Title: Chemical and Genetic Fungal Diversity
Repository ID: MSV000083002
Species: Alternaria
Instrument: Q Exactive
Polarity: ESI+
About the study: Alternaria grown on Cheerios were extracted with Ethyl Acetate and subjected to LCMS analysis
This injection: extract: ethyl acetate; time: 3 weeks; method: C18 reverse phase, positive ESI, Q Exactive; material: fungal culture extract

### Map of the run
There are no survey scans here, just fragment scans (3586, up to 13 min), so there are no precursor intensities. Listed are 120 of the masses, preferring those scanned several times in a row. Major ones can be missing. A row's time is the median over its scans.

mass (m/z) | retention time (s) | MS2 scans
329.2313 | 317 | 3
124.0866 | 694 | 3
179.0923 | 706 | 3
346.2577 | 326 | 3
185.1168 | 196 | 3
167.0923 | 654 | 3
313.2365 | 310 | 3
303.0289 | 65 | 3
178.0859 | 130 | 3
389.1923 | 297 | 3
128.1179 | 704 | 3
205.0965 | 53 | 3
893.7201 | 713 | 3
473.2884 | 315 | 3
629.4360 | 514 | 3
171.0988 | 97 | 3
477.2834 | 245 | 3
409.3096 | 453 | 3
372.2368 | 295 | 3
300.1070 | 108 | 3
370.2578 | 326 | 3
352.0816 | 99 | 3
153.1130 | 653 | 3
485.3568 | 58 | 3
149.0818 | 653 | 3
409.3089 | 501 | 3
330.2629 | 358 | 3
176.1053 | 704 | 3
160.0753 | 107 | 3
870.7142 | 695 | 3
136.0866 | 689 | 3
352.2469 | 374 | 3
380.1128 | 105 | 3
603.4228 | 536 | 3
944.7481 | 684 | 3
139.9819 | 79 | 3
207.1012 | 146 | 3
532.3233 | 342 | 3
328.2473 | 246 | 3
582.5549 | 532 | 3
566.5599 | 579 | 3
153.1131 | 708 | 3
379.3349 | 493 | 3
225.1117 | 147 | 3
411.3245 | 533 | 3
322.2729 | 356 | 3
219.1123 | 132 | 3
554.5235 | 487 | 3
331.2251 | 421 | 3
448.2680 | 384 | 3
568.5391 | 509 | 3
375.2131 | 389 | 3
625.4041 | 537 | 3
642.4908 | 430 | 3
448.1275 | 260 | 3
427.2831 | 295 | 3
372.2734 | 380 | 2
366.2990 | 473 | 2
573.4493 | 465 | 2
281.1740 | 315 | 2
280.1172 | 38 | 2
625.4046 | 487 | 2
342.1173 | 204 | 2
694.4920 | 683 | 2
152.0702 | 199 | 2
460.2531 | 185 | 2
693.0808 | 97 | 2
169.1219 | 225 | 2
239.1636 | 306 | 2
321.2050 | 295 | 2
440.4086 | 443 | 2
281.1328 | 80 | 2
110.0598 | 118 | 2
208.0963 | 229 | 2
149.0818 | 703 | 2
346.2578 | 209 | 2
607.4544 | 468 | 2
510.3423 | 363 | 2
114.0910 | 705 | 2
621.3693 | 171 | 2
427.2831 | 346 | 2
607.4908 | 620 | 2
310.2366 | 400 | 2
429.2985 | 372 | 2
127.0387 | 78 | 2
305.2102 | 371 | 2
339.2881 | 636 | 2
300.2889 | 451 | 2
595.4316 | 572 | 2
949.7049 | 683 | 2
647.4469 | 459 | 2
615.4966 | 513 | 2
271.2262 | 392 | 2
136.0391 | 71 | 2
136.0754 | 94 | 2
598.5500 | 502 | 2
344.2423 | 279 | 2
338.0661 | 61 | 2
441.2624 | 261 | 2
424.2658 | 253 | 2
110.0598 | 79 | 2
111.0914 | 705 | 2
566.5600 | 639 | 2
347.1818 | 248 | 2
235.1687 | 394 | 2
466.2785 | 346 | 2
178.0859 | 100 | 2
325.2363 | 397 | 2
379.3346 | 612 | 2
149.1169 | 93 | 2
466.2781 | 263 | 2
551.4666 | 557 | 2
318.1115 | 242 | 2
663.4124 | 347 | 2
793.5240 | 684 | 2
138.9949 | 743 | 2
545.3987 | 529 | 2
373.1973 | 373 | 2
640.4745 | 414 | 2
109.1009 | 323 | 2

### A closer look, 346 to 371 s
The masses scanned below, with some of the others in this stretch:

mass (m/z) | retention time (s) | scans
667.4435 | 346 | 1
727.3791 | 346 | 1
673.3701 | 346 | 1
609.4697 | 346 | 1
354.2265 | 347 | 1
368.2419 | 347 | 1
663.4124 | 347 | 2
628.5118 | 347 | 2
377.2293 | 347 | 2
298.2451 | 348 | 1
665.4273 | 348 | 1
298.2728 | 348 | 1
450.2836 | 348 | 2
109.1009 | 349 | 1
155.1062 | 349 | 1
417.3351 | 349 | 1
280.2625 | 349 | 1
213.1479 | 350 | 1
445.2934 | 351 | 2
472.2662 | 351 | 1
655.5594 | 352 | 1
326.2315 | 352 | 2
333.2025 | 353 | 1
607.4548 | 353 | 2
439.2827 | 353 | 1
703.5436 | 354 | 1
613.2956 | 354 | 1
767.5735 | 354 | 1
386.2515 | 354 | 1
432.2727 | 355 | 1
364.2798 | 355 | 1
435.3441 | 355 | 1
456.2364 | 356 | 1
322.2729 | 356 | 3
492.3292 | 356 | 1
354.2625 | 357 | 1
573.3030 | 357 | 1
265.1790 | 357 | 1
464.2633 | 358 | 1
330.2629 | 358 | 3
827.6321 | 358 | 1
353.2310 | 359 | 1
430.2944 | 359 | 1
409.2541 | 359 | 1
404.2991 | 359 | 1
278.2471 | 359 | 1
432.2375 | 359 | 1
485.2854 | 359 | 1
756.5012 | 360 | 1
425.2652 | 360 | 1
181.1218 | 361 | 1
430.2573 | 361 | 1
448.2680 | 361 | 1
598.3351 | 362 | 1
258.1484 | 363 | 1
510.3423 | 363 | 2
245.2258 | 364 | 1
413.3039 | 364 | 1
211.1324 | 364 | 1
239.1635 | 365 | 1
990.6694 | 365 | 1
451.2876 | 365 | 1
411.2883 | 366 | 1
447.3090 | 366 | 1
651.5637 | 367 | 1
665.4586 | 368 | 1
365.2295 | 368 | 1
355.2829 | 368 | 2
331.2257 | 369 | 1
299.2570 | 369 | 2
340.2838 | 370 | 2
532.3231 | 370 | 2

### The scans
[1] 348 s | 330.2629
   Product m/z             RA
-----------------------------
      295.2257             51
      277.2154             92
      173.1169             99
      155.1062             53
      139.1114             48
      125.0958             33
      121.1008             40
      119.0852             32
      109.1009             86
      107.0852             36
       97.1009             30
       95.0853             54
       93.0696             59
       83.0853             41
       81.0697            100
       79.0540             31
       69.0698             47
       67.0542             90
The ion is C18H36NO4+.
Annotated peaks:
- 67.0542: C5H7+
- 69.0698: C5H9+
- 79.0540: C6H7+
- 81.0697: C6H9+
- 83.0853: C6H11+
- 93.0696: C7H9+
- 95.0853: C7H11+
- 97.1009: C7H13+
- 107.0852: C8H11+
- 109.1009: C8H13+
- 119.0852: C9H11+
- 125.0958: C8H13O+
- 139.1114: C9H15O+
- 155.1062: C9H15O2+
- 173.1169: C9H17O3+
- 277.2154: C18H29O2+ (loss of 2 H2O + NH3)
- 295.2257: C18H31O3+ (loss of H2O + NH3)

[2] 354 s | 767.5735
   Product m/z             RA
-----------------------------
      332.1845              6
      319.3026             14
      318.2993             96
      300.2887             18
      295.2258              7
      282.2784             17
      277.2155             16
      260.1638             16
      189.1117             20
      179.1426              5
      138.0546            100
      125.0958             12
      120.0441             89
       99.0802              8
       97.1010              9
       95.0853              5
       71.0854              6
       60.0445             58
Fragments with one fitting formula: 138.0546 C7H8NO2+, 125.0958 C8H13O+, 99.0802 C6H11O+, 97.1010 C7H13+, 95.0853 C7H11+, 71.0854 C5H11+, 60.0445 C2H6NO+.

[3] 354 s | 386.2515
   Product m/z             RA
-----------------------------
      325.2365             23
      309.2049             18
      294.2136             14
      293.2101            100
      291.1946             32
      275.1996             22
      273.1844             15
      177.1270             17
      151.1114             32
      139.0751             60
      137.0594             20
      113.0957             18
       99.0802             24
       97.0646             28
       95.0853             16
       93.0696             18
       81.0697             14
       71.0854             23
Tentative composition C20H36NO6+. This scan alone may not settle the call.
Annotated peaks:
- 71.0854: C5H11+
- 81.0697: C6H9+
- 93.0696: C7H9+
- 95.0853: C7H11+
- 97.0646: C6H9O+
- 99.0802: C6H11O+
- 113.0957: C7H13O+
- 137.0594: C8H9O2+
- 139.0751: C8H11O2+
- 151.1114: C10H15O+
- 177.1270: C12H17O+
- 273.1844: C18H25O2+
- 275.1996: C18H27O2+
- 291.1946: C18H27O3+
- 293.2101: C18H29O3+ (loss of C2H7NO3)
- 309.2049: C18H29O4+ (loss of C2H7NO2)
- 325.2365: C19H33O4+ (loss of CH3NO2)

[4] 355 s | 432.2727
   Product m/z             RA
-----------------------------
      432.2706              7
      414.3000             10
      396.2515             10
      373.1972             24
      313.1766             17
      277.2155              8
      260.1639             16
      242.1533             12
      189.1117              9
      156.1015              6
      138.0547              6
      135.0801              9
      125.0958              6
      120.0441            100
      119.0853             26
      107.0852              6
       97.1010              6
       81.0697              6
The ion is C25H38NO5+.
Annotated peaks:
- 81.0697: C6H9+
- 97.1010: C7H13+
- 107.0852: C8H11+
- 119.0853: C9H11+
- 120.0441: C7H6NO+
- 125.0958: C8H13O+
- 135.0801: C9H11O+
- 138.0547: C7H8NO2+
- 156.1015: C8H14NO2+
- 189.1117: C9H17O4+
- 242.1533: C16H20NO+
- 260.1639: C16H22NO2+
- 277.2155: C18H29O2+
- 396.2515: C25H34NO3+ (loss of 2 H2O)
- 432.2706: precursor

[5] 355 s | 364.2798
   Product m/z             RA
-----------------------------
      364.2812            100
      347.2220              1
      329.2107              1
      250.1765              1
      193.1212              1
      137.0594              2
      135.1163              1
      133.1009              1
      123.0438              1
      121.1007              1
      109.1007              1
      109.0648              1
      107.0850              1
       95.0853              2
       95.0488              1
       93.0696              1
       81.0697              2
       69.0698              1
Tentatively the lipid NAE 18:1;O (C20H39NO3, [M+Na]+). This ion alone may not settle the call.
Annotated peaks:
- 69.0698: C5H9+
- 81.0697: C6H9+
- 93.0696: C7H9+
- 95.0488: C6H7O+
- 95.0853: C7H11+
- 107.0850: C8H11+
- 109.0648: C7H9O+
- 109.1007: C8H13+
- 123.0438: C7H7O2+
- 135.1163: C10H15+
- 137.0594: C8H9O2+
- 193.1212: C12H17O2+
- 250.1765: C13H25NNaO2+
- 364.2812: precursor

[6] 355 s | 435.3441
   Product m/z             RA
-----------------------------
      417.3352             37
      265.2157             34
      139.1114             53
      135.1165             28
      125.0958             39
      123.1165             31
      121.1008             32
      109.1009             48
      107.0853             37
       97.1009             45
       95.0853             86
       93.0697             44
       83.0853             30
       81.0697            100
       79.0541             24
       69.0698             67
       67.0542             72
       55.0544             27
The ion is C27H47O4+.
Annotated peaks:
- 55.0544: C4H7+
- 67.0542: C5H7+
- 69.0698: C5H9+
- 79.0541: C6H7+
- 81.0697: C6H9+
- 83.0853: C6H11+
- 93.0697: C7H9+
- 95.0853: C7H11+
- 97.1009: C7H13+
- 107.0853: C8H11+
- 109.1009: C8H13+
- 123.1165: C9H15+
- 125.0958: C8H13O+
- 135.1165: C10H15+
- 139.1114: C9H15O+
- 265.2157: C17H29O2+
- 417.3352: C27H45O3+ (loss of H2O)

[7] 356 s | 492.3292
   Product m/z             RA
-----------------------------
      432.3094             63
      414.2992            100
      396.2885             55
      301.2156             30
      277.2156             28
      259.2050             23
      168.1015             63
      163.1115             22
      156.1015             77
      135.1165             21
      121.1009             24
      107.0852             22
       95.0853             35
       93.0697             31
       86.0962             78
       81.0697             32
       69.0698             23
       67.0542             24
The ion is C28H46NO6+.
Annotated peaks:
- 67.0542: C5H7+
- 69.0698: C5H9+
- 81.0697: C6H9+
- 86.0962: C5H12N+
- 93.0697: C7H9+
- 95.0853: C7H11+
- 107.0852: C8H11+
- 135.1165: C10H15+
- 156.1015: C8H14NO2+
- 163.1115: C11H15O+
- 168.1015: C9H14NO2+
- 259.2050: C18H27O+
- 277.2156: C18H29O2+
- 301.2156: C20H29O2+
- 396.2885: C26H38NO2+
- 414.2992: C26H40NO3+ (loss of C2H6O3)
- 432.3094: C26H42NO4+ (loss of C2H4O2)

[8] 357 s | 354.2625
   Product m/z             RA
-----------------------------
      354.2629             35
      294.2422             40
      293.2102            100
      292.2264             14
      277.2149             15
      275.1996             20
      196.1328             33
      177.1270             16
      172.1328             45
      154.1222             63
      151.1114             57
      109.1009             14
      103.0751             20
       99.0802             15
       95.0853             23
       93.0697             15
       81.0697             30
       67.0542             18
The ion is C20H36NO4+.
Annotated peaks:
- 67.0542: C5H7+
- 81.0697: C6H9+
- 93.0697: C7H9+
- 95.0853: C7H11+
- 99.0802: C6H11O+
- 103.0751: C5H11O2+
- 109.1009: C8H13+
- 151.1114: C10H15O+
- 154.1222: C9H16NO+
- 172.1328: C9H18NO2+
- 177.1270: C12H17O+
- 196.1328: C11H18NO2+
- 275.1996: C18H27O2+
- 277.2149: C18H29O2+ (loss of C2H7NO2)
- 292.2264: C18H30NO2+ (loss of C2H6O2)
- 293.2102: C18H29O3+ (loss of C2H7NO)
- 294.2422: C18H32NO2+ (loss of C2H4O2)
- 354.2629: precursor

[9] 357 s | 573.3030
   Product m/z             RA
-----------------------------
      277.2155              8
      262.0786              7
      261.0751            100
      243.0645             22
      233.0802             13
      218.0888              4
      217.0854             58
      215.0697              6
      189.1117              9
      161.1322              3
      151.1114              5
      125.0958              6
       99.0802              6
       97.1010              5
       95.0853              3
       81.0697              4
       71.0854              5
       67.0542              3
Tentative composition C32H45O9+.
Annotated peaks:
- 71.0854: C5H11+
- 81.0697: C6H9+
- 97.1010: C7H13+
- 99.0802: C6H11O+
- 125.0958: C8H13O+
- 151.1114: C10H15O+
- 189.1117: C9H17O4+
- 215.0697: C13H11O3+
- 217.0854: C13H13O3+
- 233.0802: C13H13O4+
- 243.0645: C14H11O4+
- 261.0751: C14H13O5+
- 277.2155: C18H29O2+

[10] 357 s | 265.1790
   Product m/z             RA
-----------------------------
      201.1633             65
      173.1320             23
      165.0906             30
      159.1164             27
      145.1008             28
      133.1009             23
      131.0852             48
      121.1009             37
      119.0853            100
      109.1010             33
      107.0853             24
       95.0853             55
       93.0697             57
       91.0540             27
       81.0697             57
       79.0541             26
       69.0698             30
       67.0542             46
The ion is C16H25O3+.
Annotated peaks:
- 67.0542: C5H7+
- 69.0698: C5H9+
- 79.0541: C6H7+
- 81.0697: C6H9+
- 91.0540: C7H7+
- 93.0697: C7H9+
- 95.0853: C7H11+
- 107.0853: C8H11+
- 109.1010: C8H13+
- 119.0853: C9H11+
- 131.0852: C10H11+
- 145.1008: C11H13+
- 159.1164: C12H15+
- 165.0906: C10H13O2+
- 173.1320: C13H17+ (loss of C3H8O3)
- 201.1633: C15H21+ (loss of CH2O2 + H2O)

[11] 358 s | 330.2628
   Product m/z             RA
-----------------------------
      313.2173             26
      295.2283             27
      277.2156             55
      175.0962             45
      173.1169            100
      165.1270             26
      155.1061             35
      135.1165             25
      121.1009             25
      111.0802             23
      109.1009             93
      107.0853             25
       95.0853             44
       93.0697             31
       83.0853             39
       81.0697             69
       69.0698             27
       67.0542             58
Ion C18H36NO4+, likely [M+NH4]+ of C18H32O4; structure open.
Annotated peaks:
- 67.0542: C5H7+
- 69.0698: C5H9+
- 81.0697: C6H9+
- 83.0853: C6H11+
- 93.0697: C7H9+
- 95.0853: C7H11+
- 107.0853: C8H11+
- 109.1009: C8H13+
- 111.0802: C7H11O+
- 135.1165: C10H15+
- 155.1061: C9H15O2+
- 165.1270: C11H17O+
- 173.1169: C9H17O3+
- 175.0962: C8H15O4+
- 277.2156: C18H29O2+ (loss of 2 H2O + NH3)

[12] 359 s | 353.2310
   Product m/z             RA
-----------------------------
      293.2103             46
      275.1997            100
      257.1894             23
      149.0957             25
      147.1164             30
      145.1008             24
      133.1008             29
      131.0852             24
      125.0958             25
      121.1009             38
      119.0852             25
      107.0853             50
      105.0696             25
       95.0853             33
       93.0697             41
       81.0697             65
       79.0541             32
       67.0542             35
The ion is C20H33O5+.
Annotated peaks:
- 67.0542: C5H7+
- 79.0541: C6H7+
- 81.0697: C6H9+
- 93.0697: C7H9+
- 95.0853: C7H11+
- 105.0696: C8H9+
- 107.0853: C8H11+
- 119.0852: C9H11+
- 125.0958: C8H13O+
- 131.0852: C10H11+
- 145.1008: C11H13+
- 147.1164: C11H15+
- 149.0957: C10H13O+
- 257.1894: C18H25O+
- 275.1997: C18H27O2+ (loss of C2H6O3)
- 293.2103: C18H29O3+ (loss of C2H4O2)

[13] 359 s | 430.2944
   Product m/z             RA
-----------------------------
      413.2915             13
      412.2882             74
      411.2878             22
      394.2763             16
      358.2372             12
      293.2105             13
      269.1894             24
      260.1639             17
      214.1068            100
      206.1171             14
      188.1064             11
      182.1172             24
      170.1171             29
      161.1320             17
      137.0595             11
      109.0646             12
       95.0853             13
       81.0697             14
Likely CCC(C)c1c(O)c(C(=O)C2C3C(C)CC(C)CC3C=CC2C2(C)OC2C)c(O)n1C (C26H39NO4, [M+H]+).
Chance of each structure for C26H39NO4 [M+H]+:
- CCC(C)c1c(O)c(C(=O)C2C3C(C)CC(C)CC3C=CC2C2(C)OC2C)c(O)n1C (76%)
- CC1=CC2CC(C)CC(C)C2C(C(=O)C2=C(O)C(C(C)C)N(C)C2=O)C1C1(C)OC1C (6%)
- CC(C)CC1C(=O)C(=C(O)C2C3C(C)CC(C)CC3C=CC2C2(C)OC2C)C(=O)N1C (4%)
- Trichobotrysin A, CCC(C)C1C(=O)C(=C(O)C2C3C(C)CCCC3C=C(C)C2C2(C)OC2C)C(=O)N1C (3%)
- none of these (11%)
Annotated peaks:
- 81.0697: C6H9+
- 95.0853: C7H11+
- 109.0646: C7H9O+
- 137.0595: C8H9O2+
- 161.1320: C12H17+
- 170.1171: C9H16NO2+
- 182.1172: C10H16NO2+
- 188.1064: C12H14NO+
- 206.1171: C12H16NO2+
- 214.1068: C10H16NO4+
- 260.1639: C16H22NO2+
- 269.1894: C19H25O+
- 293.2105: C18H29O3+
- 358.2372: C22H32NO3+ (loss of C4H8O)

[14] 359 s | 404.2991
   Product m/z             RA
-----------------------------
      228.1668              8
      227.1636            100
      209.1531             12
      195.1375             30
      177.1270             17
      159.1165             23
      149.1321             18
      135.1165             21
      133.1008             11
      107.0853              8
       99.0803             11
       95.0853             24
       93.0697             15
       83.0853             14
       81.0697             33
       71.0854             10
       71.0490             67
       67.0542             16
Tentative composition C21H42NO6+.
Annotated peaks:
- 67.0542: C5H7+
- 71.0490: C4H7O+
- 71.0854: C5H11+
- 81.0697: C6H9+
- 83.0853: C6H11+
- 93.0697: C7H9+
- 95.0853: C7H11+
- 99.0803: C6H11O+
- 107.0853: C8H11+
- 135.1165: C10H15+
- 149.1321: C11H17+
- 159.1165: C12H15+
- 177.1270: C12H17O+
- 195.1375: C12H19O2+
- 209.1531: C13H21O2+
- 227.1636: C13H23O3+

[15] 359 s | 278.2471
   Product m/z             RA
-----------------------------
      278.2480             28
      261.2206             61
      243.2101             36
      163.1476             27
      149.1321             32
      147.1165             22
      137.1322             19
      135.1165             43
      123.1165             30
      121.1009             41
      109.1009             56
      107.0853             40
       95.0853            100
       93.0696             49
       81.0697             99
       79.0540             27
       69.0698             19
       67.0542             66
The ion is C18H32NO+.
Annotated peaks:
- 67.0542: C5H7+
- 69.0698: C5H9+
- 79.0540: C6H7+
- 81.0697: C6H9+
- 93.0696: C7H9+
- 95.0853: C7H11+
- 107.0853: C8H11+
- 109.1009: C8H13+
- 123.1165: C9H15+
- 135.1165: C10H15+
- 137.1322: C10H17+
- 147.1165: C11H15+
- 149.1321: C11H17+
- 163.1476: C12H19+
- 243.2101: C18H27+ (loss of H2O + NH3)
- 261.2206: C18H29O+ (loss of NH3)
- 278.2480: precursor

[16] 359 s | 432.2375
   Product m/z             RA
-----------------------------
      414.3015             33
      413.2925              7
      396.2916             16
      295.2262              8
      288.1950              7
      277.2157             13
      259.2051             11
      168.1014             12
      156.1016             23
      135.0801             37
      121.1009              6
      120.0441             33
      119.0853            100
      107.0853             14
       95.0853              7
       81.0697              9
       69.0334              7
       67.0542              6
Tentative composition C24H34NO6+.
Annotated peaks:
- 67.0542: C5H7+
- 69.0334: C4H5O+
- 81.0697: C6H9+
- 95.0853: C7H11+
- 107.0853: C8H11+
- 119.0853: C9H11+
- 120.0441: C7H6NO+
- 135.0801: C9H11O+
- 156.1016: C8H14NO2+
- 168.1014: C9H14NO2+
- 259.2051: C18H27O+
- 277.2157: C18H29O2+
- 288.1950: C18H26NO2+
- 295.2262: C18H31O3+

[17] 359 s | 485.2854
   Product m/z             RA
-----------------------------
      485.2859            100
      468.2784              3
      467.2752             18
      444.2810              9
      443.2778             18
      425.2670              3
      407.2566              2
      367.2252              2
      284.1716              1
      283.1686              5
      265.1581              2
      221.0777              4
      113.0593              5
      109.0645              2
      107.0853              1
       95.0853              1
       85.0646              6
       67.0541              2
Ion C27H42NaO6+, likely [M+Na]+ of C27H42O6; structure open. Likely class: Steroids and steroid derivatives.
Annotated peaks:
- 67.0541: C5H7+
- 85.0646: C5H9O+
- 95.0853: C7H11+
- 107.0853: C8H11+
- 109.0645: C7H9O+
- 113.0593: C6H9O2+
- 221.0777: C10H14NaO4+
- 265.1581: C19H21O+
- 283.1686: C19H23O2+
- 367.2252: C24H31O3+
- 407.2566: C27H35O3+
- 425.2670: C27H37O4+
- 443.2778: C27H39O5+
- 467.2752: C27H40NaO5+ (loss of H2O)
- 485.2859: precursor

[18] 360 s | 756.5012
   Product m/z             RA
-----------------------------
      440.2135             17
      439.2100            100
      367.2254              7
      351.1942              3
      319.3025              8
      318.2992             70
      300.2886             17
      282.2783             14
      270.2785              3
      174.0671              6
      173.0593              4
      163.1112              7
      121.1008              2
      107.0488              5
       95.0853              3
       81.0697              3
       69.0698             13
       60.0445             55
Ranked ion formulas (unconfirmed): C44H70NO9+ 0.36. Fragments with one fitting formula: 163.1112 C11H15O+, 69.0698 C5H9+, 60.0445 C2H6NO+.

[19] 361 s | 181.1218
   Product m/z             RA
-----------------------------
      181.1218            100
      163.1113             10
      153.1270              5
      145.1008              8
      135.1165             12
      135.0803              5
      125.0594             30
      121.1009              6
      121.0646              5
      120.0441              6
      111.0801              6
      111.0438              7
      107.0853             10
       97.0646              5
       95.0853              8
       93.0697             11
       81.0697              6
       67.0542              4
Ion C11H17O2+, likely [M+H]+ of C11H16O2; structure open.
Annotated peaks:
- 67.0542: C5H7+
- 81.0697: C6H9+
- 93.0697: C7H9+ (loss of C4H8O2)
- 95.0853: C7H11+ (loss of C4H6O2)
- 97.0646: C6H9O+ (loss of C5H8O)
- 107.0853: C8H11+ (loss of C3H6O2)
- 111.0438: C6H7O2+ (loss of C5H10)
- 111.0801: C7H11O+ (loss of C4H6O)
- 121.0646: C8H9O+ (loss of C3H8O)
- 125.0594: C7H9O2+ (loss of C4H8)
- 135.0803: C9H11O+ (loss of C2H6O)
- 135.1165: C10H15+ (loss of CH2O2)
- 145.1008: C11H13+ (loss of 2 H2O)
- 153.1270: C10H17O+ (loss of CO)
- 163.1113: C11H15O+ (loss of H2O)
- 181.1218: precursor

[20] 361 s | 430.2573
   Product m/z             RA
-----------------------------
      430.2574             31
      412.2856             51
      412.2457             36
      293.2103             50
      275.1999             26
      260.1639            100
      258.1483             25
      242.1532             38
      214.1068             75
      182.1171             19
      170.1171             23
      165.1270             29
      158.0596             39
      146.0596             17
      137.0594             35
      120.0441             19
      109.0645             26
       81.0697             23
The ion is C25H36NO5+.
Annotated peaks:
- 81.0697: C6H9+
- 109.0645: C7H9O+
- 120.0441: C7H6NO+
- 137.0594: C8H9O2+
- 146.0596: C9H8NO+
- 158.0596: C10H8NO+
- 165.1270: C11H17O+
- 170.1171: C9H16NO2+
- 182.1171: C10H16NO2+
- 214.1068: C10H16NO4+
- 242.1532: C16H20NO+
- 258.1483: C16H20NO2+
- 260.1639: C16H22NO2+
- 275.1999: C18H27O2+
- 293.2103: C18H29O3+
- 430.2574: precursor

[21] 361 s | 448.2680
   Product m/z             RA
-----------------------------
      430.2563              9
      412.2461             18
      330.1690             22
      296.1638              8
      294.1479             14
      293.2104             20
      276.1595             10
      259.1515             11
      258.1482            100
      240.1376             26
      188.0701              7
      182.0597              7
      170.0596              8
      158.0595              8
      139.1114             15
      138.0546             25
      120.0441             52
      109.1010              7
The ion is C25H38NO6+.
Annotated peaks:
- 109.1010: C8H13+
- 120.0441: C7H6NO+
- 138.0546: C7H8NO2+
- 139.1114: C9H15O+
- 158.0595: C10H8NO+
- 170.0596: C11H8NO+
- 182.0597: C12H8NO+
- 188.0701: C11H10NO2+
- 240.1376: C16H18NO+
- 258.1482: C16H20NO2+
- 276.1595: C16H22NO3+
- 293.2104: C18H29O3+
- 330.1690: C19H24NO4+
- 412.2461: C25H34NO4+ (loss of 2 H2O)

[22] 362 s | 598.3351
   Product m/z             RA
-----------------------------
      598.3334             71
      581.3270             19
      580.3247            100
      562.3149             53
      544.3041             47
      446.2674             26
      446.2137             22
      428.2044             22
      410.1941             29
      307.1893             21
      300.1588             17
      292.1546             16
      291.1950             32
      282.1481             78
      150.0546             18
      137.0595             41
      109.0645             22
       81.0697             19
Tentative composition C34H48NO8+.
Annotated peaks:
- 81.0697: C6H9+
- 109.0645: C7H9O+
- 137.0595: C8H9O2+
- 150.0546: C8H8NO2+
- 282.1481: C18H20NO2+
- 291.1950: C18H27O3+
- 300.1588: C18H22NO3+
- 307.1893: C18H27O4+
- 410.1941: C24H28NO5+
- 428.2044: C24H30NO6+
- 446.2674: C29H36NO3+
- 544.3041: C34H42NO5+ (loss of 3 H2O)
- 562.3149: C34H44NO6+ (loss of 2 H2O)
- 580.3247: C34H46NO7+ (loss of H2O)
- 598.3334: precursor

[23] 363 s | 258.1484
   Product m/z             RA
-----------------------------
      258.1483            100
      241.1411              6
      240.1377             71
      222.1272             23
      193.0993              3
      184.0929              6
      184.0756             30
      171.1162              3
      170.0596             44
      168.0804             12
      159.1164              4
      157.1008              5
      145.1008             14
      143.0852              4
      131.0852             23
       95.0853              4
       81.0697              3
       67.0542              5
Precursor ion composition C16H20NO2+; no structure assigned.
Annotated peaks:
- 67.0542: C5H7+
- 81.0697: C6H9+
- 95.0853: C7H11+
- 131.0852: C10H11+
- 143.0852: C11H11+
- 145.1008: C11H13+
- 157.1008: C12H13+
- 159.1164: C12H15+ (loss of C4H5NO2)
- 168.0804: C12H10N+ (loss of C4H10O2)
- 170.0596: C11H8NO+ (loss of C5H12O)
- 171.1162: C13H15+ (loss of C3H5NO2)
- 184.0756: C12H10NO+ (loss of C4H10O)
- 222.1272: C16H16N+ (loss of 2 H2O)
- 240.1377: C16H18NO+ (loss of H2O)
- 258.1483: precursor

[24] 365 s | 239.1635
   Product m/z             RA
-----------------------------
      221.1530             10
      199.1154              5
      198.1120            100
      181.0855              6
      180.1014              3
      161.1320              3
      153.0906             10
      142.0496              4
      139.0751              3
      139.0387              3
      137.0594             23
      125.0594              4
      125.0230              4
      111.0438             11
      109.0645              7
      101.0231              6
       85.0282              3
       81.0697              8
The ion is C14H23O3+. Some main peaks are unassigned, so the spectrum may be mixed.

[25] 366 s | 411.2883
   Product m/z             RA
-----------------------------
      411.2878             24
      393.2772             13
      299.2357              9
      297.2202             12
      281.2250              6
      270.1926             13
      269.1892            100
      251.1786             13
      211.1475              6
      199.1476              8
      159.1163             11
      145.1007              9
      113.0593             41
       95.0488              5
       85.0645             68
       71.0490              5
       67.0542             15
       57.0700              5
The ion is C27H39O3+.
Annotated peaks:
- 57.0700: C4H9+
- 67.0542: C5H7+
- 71.0490: C4H7O+
- 85.0645: C5H9O+
- 95.0488: C6H7O+
- 113.0593: C6H9O2+
- 145.1007: C11H13+
- 159.1163: C12H15+
- 199.1476: C15H19+
- 211.1475: C16H19+
- 251.1786: C19H23+
- 269.1892: C19H25O+
- 281.2250: C21H29+
- 297.2202: C21H29O+
- 299.2357: C21H31O+
- 393.2772: C27H37O2+ (loss of H2O)
- 411.2878: precursor

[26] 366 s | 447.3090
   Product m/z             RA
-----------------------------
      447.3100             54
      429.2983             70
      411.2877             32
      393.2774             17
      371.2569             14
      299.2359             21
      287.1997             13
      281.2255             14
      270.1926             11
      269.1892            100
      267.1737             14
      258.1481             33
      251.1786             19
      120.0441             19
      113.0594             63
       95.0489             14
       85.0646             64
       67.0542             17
The ion is C27H43O5+.
Annotated peaks:
- 67.0542: C5H7+
- 85.0646: C5H9O+
- 95.0489: C6H7O+
- 113.0594: C6H9O2+
- 269.1892: C19H25O+
- 281.2255: C21H29+
- 287.1997: C19H27O2+
- 299.2359: C21H31O+
- 371.2569: C24H35O3+ (loss of C3H8O2)
- 393.2774: C27H37O2+ (loss of 3 H2O)
- 411.2877: C27H39O3+ (loss of 2 H2O)
- 429.2983: C27H41O4+ (loss of H2O)
- 447.3100: precursor

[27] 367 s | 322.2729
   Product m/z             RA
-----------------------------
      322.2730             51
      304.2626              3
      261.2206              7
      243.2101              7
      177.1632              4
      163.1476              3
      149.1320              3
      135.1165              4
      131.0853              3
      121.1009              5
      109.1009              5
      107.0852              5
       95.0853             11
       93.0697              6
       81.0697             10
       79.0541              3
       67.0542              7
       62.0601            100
The ion is C20H36NO2+.
Annotated peaks:
- 62.0601: C2H8NO+
- 67.0542: C5H7+
- 81.0697: C6H9+
- 93.0697: C7H9+
- 95.0853: C7H11+
- 107.0852: C8H11+
- 109.1009: C8H13+
- 135.1165: C10H15+
- 177.1632: C13H21+
- 243.2101: C18H27+
- 261.2206: C18H29O+ (loss of C2H7NO)
- 322.2730: precursor

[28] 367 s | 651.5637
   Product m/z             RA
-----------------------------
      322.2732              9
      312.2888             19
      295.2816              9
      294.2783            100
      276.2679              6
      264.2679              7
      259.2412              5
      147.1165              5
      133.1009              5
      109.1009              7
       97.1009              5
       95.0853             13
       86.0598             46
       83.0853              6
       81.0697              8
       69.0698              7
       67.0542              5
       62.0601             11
Ranked ion formulas (unconfirmed): C39H75N2O5+ 0.22. Fragments with one fitting formula: 109.1009 C8H13+, 97.1009 C7H13+, 95.0853 C7H11+, 86.0598 C4H8NO+, 83.0853 C6H11+, 81.0697 C6H9+, 69.0698 C5H9+, 62.0601 C2H8NO+.

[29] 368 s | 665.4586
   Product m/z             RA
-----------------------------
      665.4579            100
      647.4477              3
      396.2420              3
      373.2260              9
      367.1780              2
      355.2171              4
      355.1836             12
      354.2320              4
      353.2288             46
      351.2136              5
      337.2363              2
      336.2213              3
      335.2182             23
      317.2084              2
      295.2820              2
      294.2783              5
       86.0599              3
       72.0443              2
Ion C36H66NaO9+, likely [M+Na]+ of C36H66O9; structure open. Likely class: Fatty Acyls.
Annotated peaks:
- 335.2182: C18H32NaO4+
- 351.2136: C18H32NaO5+
- 353.2288: C18H34NaO5+
- 647.4477: C36H64NaO8+ (loss of H2O)
- 665.4579: precursor

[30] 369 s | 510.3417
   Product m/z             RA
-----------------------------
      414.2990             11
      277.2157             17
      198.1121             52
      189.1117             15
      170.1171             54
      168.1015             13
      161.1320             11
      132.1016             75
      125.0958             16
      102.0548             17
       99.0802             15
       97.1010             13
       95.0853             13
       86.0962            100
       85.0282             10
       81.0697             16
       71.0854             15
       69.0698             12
Tentative composition C28H48NO7+. This ion alone may not settle the call.
Annotated peaks:
- 69.0698: C5H9+
- 71.0854: C5H11+
- 81.0697: C6H9+
- 85.0282: C4H5O2+
- 86.0962: C5H12N+
- 95.0853: C7H11+
- 97.1010: C7H13+
- 99.0802: C6H11O+
- 102.0548: C4H8NO2+
- 125.0958: C8H13O+
- 132.1016: C6H14NO2+
- 161.1320: C12H17+
- 168.1015: C9H14NO2+
- 170.1171: C9H16NO2+
- 189.1117: C9H17O4+
- 198.1121: C10H16NO3+
- 277.2157: C18H29O2+
- 414.2990: C26H40NO3+

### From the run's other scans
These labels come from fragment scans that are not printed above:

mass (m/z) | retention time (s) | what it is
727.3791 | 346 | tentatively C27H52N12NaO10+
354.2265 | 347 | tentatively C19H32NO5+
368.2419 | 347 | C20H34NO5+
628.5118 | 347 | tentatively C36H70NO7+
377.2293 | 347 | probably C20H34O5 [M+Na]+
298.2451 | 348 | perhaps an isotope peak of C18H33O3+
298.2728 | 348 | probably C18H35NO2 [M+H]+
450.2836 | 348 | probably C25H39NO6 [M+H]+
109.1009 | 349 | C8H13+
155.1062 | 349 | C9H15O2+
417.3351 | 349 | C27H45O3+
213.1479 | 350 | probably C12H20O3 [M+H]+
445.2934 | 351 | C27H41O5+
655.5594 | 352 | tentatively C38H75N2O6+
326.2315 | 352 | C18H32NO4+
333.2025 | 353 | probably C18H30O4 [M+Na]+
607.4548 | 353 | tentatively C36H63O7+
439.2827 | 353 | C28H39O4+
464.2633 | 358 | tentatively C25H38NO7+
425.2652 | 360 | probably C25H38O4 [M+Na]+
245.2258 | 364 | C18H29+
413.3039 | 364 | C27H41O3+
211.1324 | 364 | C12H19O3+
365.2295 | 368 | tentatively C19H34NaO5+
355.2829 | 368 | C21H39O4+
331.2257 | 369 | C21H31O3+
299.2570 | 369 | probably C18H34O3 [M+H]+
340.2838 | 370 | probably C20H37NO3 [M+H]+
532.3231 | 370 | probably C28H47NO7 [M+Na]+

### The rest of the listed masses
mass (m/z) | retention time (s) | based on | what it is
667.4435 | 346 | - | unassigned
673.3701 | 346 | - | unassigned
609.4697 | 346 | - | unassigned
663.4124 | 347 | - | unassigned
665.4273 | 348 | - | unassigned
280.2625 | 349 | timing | probably [M+H-H2O]+ of the molecule that gives 298.2728 (C18H35NO2)
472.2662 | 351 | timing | probably [M+Na]+ of the molecule that gives 450.2836 (C25H39NO6)
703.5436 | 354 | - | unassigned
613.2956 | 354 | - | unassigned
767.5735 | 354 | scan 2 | unassigned
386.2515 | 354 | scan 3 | tentatively C20H36NO6+
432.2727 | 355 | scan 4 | C25H38NO5+
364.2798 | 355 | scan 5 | tentatively NAE 18:1;O, C20H39NO3 [M+Na]+
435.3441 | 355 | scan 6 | C27H47O4+
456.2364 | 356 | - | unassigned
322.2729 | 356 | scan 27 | C20H36NO2+
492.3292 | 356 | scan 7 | C28H46NO6+
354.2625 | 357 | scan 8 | C20H36NO4+
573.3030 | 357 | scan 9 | tentatively C32H45O9+
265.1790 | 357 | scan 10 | C16H25O3+
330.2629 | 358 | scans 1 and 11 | probably C18H32O4 [M+NH4]+
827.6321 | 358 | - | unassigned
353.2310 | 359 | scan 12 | C20H33O5+
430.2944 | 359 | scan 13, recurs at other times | likely CCC(C)c1c(O)c(C(=O)C2C3C(C)CC(C)CC3C=CC2C2(C)OC2C)c(O)n1C, C26H39NO4 [M+H]+ (perhaps background, or a peak's tail)
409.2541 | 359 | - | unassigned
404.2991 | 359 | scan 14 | tentatively C21H42NO6+
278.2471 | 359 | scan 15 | C18H32NO+
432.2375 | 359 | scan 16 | tentatively C24H34NO6+
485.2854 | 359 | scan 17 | probably C27H42O6 [M+Na]+
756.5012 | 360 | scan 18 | unassigned
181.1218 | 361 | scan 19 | probably C11H16O2 [M+H]+
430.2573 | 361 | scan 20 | C25H36NO5+
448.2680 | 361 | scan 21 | C25H38NO6+
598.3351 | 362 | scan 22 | tentatively C34H48NO8+
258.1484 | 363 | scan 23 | C16H20NO2+
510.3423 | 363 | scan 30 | tentatively C28H48NO7+
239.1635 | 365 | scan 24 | probably C14H23O3+ (the spectrum may be mixed)
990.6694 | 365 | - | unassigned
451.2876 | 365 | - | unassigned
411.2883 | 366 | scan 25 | C27H39O3+
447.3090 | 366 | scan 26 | C27H43O5+
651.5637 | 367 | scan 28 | unassigned
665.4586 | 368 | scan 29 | probably C36H66O9 [M+Na]+

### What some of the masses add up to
- At 348 s, 2 masses probably come from one molecule, C18H35NO2: 298.2728 [M+H]+ and 280.2625 [M+H-H2O]+.
- At 348 s, 2 masses probably come from one molecule, C25H39NO6: 450.2836 [M+H]+ and 472.2662 [M+Na]+.